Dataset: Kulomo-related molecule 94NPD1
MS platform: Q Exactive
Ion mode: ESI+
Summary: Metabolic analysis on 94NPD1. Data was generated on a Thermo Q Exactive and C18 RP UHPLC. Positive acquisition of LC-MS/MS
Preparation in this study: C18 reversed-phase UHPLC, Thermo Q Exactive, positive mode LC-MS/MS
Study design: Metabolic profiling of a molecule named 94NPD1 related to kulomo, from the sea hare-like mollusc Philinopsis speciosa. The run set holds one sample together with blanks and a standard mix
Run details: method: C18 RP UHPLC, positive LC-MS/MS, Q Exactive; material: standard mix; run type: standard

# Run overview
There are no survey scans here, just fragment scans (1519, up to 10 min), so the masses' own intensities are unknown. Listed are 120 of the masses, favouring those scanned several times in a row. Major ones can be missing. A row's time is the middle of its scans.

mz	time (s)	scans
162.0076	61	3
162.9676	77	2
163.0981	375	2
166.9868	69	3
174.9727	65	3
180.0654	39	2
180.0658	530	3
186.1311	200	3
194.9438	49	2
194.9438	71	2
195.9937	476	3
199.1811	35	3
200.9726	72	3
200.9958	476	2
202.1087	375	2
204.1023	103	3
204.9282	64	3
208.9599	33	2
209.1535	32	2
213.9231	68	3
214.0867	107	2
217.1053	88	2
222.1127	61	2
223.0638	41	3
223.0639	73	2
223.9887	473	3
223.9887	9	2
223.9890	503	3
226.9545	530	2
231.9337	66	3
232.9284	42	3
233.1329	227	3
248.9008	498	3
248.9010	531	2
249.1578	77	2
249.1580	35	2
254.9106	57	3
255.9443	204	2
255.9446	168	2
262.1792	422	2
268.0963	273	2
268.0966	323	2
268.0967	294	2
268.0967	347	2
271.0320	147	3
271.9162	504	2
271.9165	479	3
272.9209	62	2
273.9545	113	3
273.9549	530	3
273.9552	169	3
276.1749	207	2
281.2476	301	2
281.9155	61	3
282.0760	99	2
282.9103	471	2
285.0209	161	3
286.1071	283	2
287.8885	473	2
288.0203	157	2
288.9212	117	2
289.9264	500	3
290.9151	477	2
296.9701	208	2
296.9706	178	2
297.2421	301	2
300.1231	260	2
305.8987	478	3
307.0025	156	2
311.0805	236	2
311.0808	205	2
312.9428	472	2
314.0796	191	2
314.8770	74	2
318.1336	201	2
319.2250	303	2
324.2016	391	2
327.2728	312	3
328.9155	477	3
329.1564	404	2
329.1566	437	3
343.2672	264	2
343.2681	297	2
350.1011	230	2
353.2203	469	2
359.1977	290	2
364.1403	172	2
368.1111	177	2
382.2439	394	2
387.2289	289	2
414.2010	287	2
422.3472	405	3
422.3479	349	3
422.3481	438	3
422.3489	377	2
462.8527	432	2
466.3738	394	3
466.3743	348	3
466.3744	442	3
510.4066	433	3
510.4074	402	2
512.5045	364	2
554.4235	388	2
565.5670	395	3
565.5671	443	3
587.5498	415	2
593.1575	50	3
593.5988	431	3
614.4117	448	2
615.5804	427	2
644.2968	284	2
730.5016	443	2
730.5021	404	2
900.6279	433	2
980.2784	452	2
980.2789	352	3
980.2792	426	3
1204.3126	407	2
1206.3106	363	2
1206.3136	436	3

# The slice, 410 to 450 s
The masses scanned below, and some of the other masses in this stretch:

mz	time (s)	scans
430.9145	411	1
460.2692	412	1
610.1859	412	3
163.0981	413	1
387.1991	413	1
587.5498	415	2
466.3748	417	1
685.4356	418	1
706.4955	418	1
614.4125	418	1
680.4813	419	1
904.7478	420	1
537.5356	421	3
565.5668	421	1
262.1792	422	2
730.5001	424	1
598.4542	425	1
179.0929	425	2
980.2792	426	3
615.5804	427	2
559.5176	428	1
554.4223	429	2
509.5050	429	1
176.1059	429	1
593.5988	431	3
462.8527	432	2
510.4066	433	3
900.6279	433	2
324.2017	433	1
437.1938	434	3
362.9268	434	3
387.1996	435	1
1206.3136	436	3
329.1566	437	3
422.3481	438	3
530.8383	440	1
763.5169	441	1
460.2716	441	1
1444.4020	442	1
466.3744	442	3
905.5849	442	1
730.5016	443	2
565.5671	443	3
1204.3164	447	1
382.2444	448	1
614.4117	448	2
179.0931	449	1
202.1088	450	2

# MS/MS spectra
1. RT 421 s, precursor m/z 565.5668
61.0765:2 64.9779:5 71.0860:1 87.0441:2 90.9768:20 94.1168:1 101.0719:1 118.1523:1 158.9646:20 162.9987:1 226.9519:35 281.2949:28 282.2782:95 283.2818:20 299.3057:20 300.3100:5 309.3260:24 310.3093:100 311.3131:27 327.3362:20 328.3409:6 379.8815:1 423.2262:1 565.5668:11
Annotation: Likely N-[2-(hexadecanoylamino)ethyl]octadecanamide, CCCCCCCCCCCCCCCCCC(=O)NCCNC(=O)CCCCCCCCCCCCCCC or a close isomer (C36H72N2O2, [M+H]+).
Annotated peaks:
  281.2949: C18H37N2+
  282.2782: C18H36NO+
  299.3057: C18H39N2O+
  309.3260: C20H41N2+
  310.3093: C20H40NO+
  327.3362: C20H43N2O+
  565.5668: C36H73N2O2+ (precursor)

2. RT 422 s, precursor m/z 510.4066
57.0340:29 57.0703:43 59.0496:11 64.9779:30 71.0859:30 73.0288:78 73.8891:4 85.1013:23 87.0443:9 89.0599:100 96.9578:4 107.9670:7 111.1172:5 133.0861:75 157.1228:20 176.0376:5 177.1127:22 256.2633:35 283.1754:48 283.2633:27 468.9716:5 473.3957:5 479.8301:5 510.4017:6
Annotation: Low-mass fragments fit 157.1228 C9H17O2+, 89.0599 C4H9O2+, 87.0443 C4H7O2+, 85.1013 C6H13+, 73.0288 C3H5O2+, 71.0859 C5H11+, 59.0496 C3H7O+, 57.0703 C4H9+, 57.0340 C3H5O+. Often a marker: 89.0599 (polyethylene glycol unit); isomers are possible.

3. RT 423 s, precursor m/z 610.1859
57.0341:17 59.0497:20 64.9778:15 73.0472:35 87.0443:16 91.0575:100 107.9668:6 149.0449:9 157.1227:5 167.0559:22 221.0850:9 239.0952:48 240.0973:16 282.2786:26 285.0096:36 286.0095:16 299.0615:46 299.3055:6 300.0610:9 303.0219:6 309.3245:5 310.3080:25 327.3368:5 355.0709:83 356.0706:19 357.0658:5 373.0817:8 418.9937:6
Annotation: Likely siloxane background ion.

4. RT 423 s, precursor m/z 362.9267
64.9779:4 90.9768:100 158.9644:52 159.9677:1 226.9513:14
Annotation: Likely salt cluster ion.

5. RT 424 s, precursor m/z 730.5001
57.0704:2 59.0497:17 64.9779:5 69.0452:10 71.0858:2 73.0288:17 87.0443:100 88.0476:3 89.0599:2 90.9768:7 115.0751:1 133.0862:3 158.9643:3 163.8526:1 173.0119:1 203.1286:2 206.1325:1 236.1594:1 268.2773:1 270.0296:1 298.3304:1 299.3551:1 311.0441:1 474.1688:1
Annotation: Tentative composition C35H72NO14+.
Annotated peaks:
  59.0497: C3H7O+
  73.0288: C3H5O2+
  87.0443: C4H7O2+

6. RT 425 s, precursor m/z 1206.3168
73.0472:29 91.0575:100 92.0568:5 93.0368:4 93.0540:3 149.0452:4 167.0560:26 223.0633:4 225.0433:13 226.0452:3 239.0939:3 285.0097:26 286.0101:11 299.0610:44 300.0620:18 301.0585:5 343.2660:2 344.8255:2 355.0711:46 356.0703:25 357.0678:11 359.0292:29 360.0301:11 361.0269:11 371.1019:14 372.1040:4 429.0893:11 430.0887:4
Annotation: Likely siloxane background ion.

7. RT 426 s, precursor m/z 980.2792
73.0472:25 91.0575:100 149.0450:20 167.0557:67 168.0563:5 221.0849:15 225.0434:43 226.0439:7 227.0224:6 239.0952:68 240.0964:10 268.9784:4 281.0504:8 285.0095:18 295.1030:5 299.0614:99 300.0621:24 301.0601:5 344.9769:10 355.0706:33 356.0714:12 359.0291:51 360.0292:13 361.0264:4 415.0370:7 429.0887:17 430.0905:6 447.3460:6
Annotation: Likely siloxane background ion.

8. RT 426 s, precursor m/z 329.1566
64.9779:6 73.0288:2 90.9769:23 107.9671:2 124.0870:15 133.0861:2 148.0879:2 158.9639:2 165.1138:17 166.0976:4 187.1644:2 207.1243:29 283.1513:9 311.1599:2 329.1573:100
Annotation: Tentative composition C14H26NaO7+. Another ion of the same compound would help confirm this.

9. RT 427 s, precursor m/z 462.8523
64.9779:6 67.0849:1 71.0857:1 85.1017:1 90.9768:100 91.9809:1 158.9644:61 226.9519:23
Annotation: Reads as salt cluster ion (C4H8O10Cl2Na6K+).

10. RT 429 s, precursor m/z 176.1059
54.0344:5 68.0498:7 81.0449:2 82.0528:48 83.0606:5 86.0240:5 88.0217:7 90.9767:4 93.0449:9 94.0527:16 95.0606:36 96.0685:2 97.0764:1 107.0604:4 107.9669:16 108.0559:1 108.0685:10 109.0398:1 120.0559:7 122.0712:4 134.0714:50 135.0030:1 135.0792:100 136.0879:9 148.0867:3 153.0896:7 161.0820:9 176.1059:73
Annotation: Low-mass fragments fit 68.0498 C4H6N+, 54.0344 C3H4N+.

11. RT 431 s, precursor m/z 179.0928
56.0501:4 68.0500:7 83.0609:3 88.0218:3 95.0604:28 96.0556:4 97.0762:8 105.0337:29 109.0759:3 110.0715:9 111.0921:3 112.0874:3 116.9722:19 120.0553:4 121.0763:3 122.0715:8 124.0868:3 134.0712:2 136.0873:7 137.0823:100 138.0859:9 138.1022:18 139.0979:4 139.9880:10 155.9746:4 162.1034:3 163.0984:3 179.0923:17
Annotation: C8H11N4O+; most likely C8H10N4O as [M+H]+. No structure assigned.
Annotated peaks:
  68.0500: C4H6N+
  95.0604: C5H7N2+ (loss of C3H4N2O)
  97.0762: C5H9N2+ (loss of C3H2N2O)
  110.0715: C5H8N3+ (loss of C3H3NO)
  122.0715: C6H8N3+ (loss of C2H3NO)
  136.0873: C7H10N3+ (loss of HNCO)
  137.0823: C6H9N4+ (loss of C2H2O)
  179.0923: C8H11N4O+ (precursor)

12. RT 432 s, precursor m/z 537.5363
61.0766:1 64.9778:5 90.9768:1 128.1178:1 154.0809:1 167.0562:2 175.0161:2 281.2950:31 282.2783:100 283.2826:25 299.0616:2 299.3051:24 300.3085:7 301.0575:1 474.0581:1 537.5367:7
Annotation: Tentatively N-[2-(hexadecanoylamino)ethyl]hexadecanamide, CCCCCCCCCCCCCCCC(=O)NCCNC(=O)CCCCCCCCCCCCCCC or a related isomer (C34H68N2O2, [M+H]+). Class: Fatty Acyls.
Annotated peaks:
  281.2950: C18H37N2+
  282.2783: C18H36NO+
  299.3051: C18H39N2O+
  537.5367: C34H69N2O2+ (precursor)

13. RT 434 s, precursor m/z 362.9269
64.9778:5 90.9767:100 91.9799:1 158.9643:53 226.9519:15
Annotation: Likely salt cluster ion.

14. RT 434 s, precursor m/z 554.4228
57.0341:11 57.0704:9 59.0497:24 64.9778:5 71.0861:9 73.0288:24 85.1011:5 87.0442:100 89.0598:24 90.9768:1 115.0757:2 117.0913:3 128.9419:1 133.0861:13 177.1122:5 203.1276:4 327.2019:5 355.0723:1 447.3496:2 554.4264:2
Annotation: Low-mass fragments fit 89.0598 C4H9O2+, 87.0442 C4H7O2+, 73.0288 C3H5O2+, 71.0861 C5H11+, 59.0497 C3H7O+, 57.0704 C4H9+, 57.0341 C3H5O+. Often a marker: 89.0598 (polyethylene glycol unit); isomers are possible.

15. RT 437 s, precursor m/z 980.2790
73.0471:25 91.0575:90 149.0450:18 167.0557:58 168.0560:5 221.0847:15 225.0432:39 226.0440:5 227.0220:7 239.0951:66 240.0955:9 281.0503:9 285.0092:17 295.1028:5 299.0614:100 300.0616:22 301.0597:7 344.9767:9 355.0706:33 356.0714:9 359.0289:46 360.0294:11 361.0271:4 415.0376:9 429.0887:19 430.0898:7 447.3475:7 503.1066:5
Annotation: Likely siloxane background ion.

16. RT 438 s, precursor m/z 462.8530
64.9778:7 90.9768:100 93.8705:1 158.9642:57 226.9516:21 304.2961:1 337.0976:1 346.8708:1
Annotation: Reads as salt cluster ion (C4H8O10Cl2Na6K+).

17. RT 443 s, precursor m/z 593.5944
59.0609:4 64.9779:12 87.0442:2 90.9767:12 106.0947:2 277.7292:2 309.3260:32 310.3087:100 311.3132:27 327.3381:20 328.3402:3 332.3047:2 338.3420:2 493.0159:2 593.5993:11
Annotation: Tentative composition C38H77N2O2+. This spectrum alone may not be enough to confirm it.

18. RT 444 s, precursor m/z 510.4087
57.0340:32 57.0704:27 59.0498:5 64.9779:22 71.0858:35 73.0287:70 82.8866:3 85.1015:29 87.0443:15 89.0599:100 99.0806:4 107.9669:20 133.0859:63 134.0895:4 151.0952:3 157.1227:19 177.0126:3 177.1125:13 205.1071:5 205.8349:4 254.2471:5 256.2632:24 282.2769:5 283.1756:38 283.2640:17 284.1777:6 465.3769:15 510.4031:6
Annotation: Low-mass fragments fit 89.0599 C4H9O2+, 87.0443 C4H7O2+, 85.1015 C6H13+, 73.0287 C3H5O2+, 71.0858 C5H11+, 57.0704 C4H9+, 57.0340 C3H5O+. Often a marker: 89.0599 (polyethylene glycol unit); isomers are possible.

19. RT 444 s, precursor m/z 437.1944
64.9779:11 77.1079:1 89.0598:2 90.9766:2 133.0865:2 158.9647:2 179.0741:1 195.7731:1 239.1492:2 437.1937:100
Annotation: Low-mass fragments fit 133.0865 C6H13O3+, 89.0598 C4H9O2+. Often a marker: 133.0865 (polyethylene glycol unit), 89.0598 (polyethylene glycol unit); isomers are possible.

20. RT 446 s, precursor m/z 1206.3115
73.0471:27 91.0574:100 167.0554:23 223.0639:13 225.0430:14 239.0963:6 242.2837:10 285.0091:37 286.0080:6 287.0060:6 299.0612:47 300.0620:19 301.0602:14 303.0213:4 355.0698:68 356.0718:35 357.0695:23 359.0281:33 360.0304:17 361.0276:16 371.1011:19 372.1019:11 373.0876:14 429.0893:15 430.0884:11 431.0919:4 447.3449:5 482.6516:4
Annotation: Likely siloxane background ion.

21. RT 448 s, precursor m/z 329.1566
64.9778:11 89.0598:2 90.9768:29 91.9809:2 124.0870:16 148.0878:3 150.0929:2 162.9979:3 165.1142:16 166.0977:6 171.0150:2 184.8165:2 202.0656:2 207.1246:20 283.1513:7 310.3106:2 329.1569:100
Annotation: Tentative composition C14H26NaO7+. Another ion of the same compound would help confirm this.

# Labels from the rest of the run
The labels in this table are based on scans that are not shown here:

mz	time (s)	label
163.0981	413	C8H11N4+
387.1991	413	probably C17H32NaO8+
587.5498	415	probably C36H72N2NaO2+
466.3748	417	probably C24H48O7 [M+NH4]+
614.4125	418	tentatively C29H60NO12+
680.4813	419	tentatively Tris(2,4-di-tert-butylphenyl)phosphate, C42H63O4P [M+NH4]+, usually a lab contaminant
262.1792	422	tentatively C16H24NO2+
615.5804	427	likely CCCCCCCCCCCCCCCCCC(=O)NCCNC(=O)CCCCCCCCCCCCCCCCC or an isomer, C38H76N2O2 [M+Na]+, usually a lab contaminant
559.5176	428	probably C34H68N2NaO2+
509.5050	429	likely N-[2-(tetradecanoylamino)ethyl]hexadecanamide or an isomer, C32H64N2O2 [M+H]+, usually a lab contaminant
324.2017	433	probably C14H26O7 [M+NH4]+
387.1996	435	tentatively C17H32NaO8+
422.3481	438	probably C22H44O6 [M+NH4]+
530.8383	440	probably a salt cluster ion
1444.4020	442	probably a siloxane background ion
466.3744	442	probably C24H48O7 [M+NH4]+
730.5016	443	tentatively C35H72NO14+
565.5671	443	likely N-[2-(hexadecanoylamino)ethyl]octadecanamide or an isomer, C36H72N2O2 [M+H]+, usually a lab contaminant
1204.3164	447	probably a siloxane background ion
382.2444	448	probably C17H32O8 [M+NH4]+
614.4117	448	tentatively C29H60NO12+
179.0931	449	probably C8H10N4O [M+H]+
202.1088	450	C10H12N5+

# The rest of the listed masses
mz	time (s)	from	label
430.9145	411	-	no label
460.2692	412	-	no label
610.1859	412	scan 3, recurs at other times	probably a siloxane background ion (perhaps background, or a peak's tail)
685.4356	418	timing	probably [M+Na]+ of the molecule that gives 680.4813 (tentatively Tris(2,4-di-tert-butylphenyl)phosphate), usually a lab contaminant
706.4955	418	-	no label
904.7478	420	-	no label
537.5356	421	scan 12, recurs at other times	tentatively N-[2-(hexadecanoylamino)ethyl]hexadecanamide or an isomer, C34H68N2O2 [M+H]+, usually a lab contaminant (perhaps background, or a peak's tail)
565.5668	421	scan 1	likely N-[2-(hexadecanoylamino)ethyl]octadecanamide or an isomer, C36H72N2O2 [M+H]+, usually a lab contaminant
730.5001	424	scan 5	tentatively C35H72NO14+
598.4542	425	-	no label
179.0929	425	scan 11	probably C8H10N4O [M+H]+
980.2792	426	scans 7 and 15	probably a siloxane background ion
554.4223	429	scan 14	no label
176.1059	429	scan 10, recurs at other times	no label (perhaps background, or a peak's tail)
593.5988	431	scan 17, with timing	probably [M+H]+ of the molecule that gives 615.5804 (C38H76N2O2), usually a lab contaminant
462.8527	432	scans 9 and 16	probably a salt cluster ion
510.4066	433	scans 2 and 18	no label
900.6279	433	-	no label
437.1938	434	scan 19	no label
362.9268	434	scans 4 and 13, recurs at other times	probably a salt cluster ion (perhaps background, or a peak's tail)
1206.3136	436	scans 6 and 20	probably a siloxane background ion
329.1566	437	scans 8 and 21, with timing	probably [M+Na]+ of the molecule that gives 324.2017 (C14H26O7)
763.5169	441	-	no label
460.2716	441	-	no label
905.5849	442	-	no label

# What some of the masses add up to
- At 419 s, 2 masses probably come from one molecule, tentatively Tris(2,4-di-tert-butylphenyl)phosphate (C42H63O4P), usually a lab contaminant: 680.4813 [M+NH4]+ and 685.4356 [M+Na]+.
- At 427 s, 2 masses probably come from one molecule, likely CCCCCCCCCCCCCCCCCC(=O)NCCNC(=O)CCCCCCCCCCCCCCCCC or an isomer (C38H76N2O2), usually a lab contaminant: 615.5804 [M+Na]+ and 593.5988 [M+H]+.
- At 433 s, 2 masses probably come from one molecule, C14H26O7: 324.2017 [M+NH4]+ and 329.1566 [M+Na]+.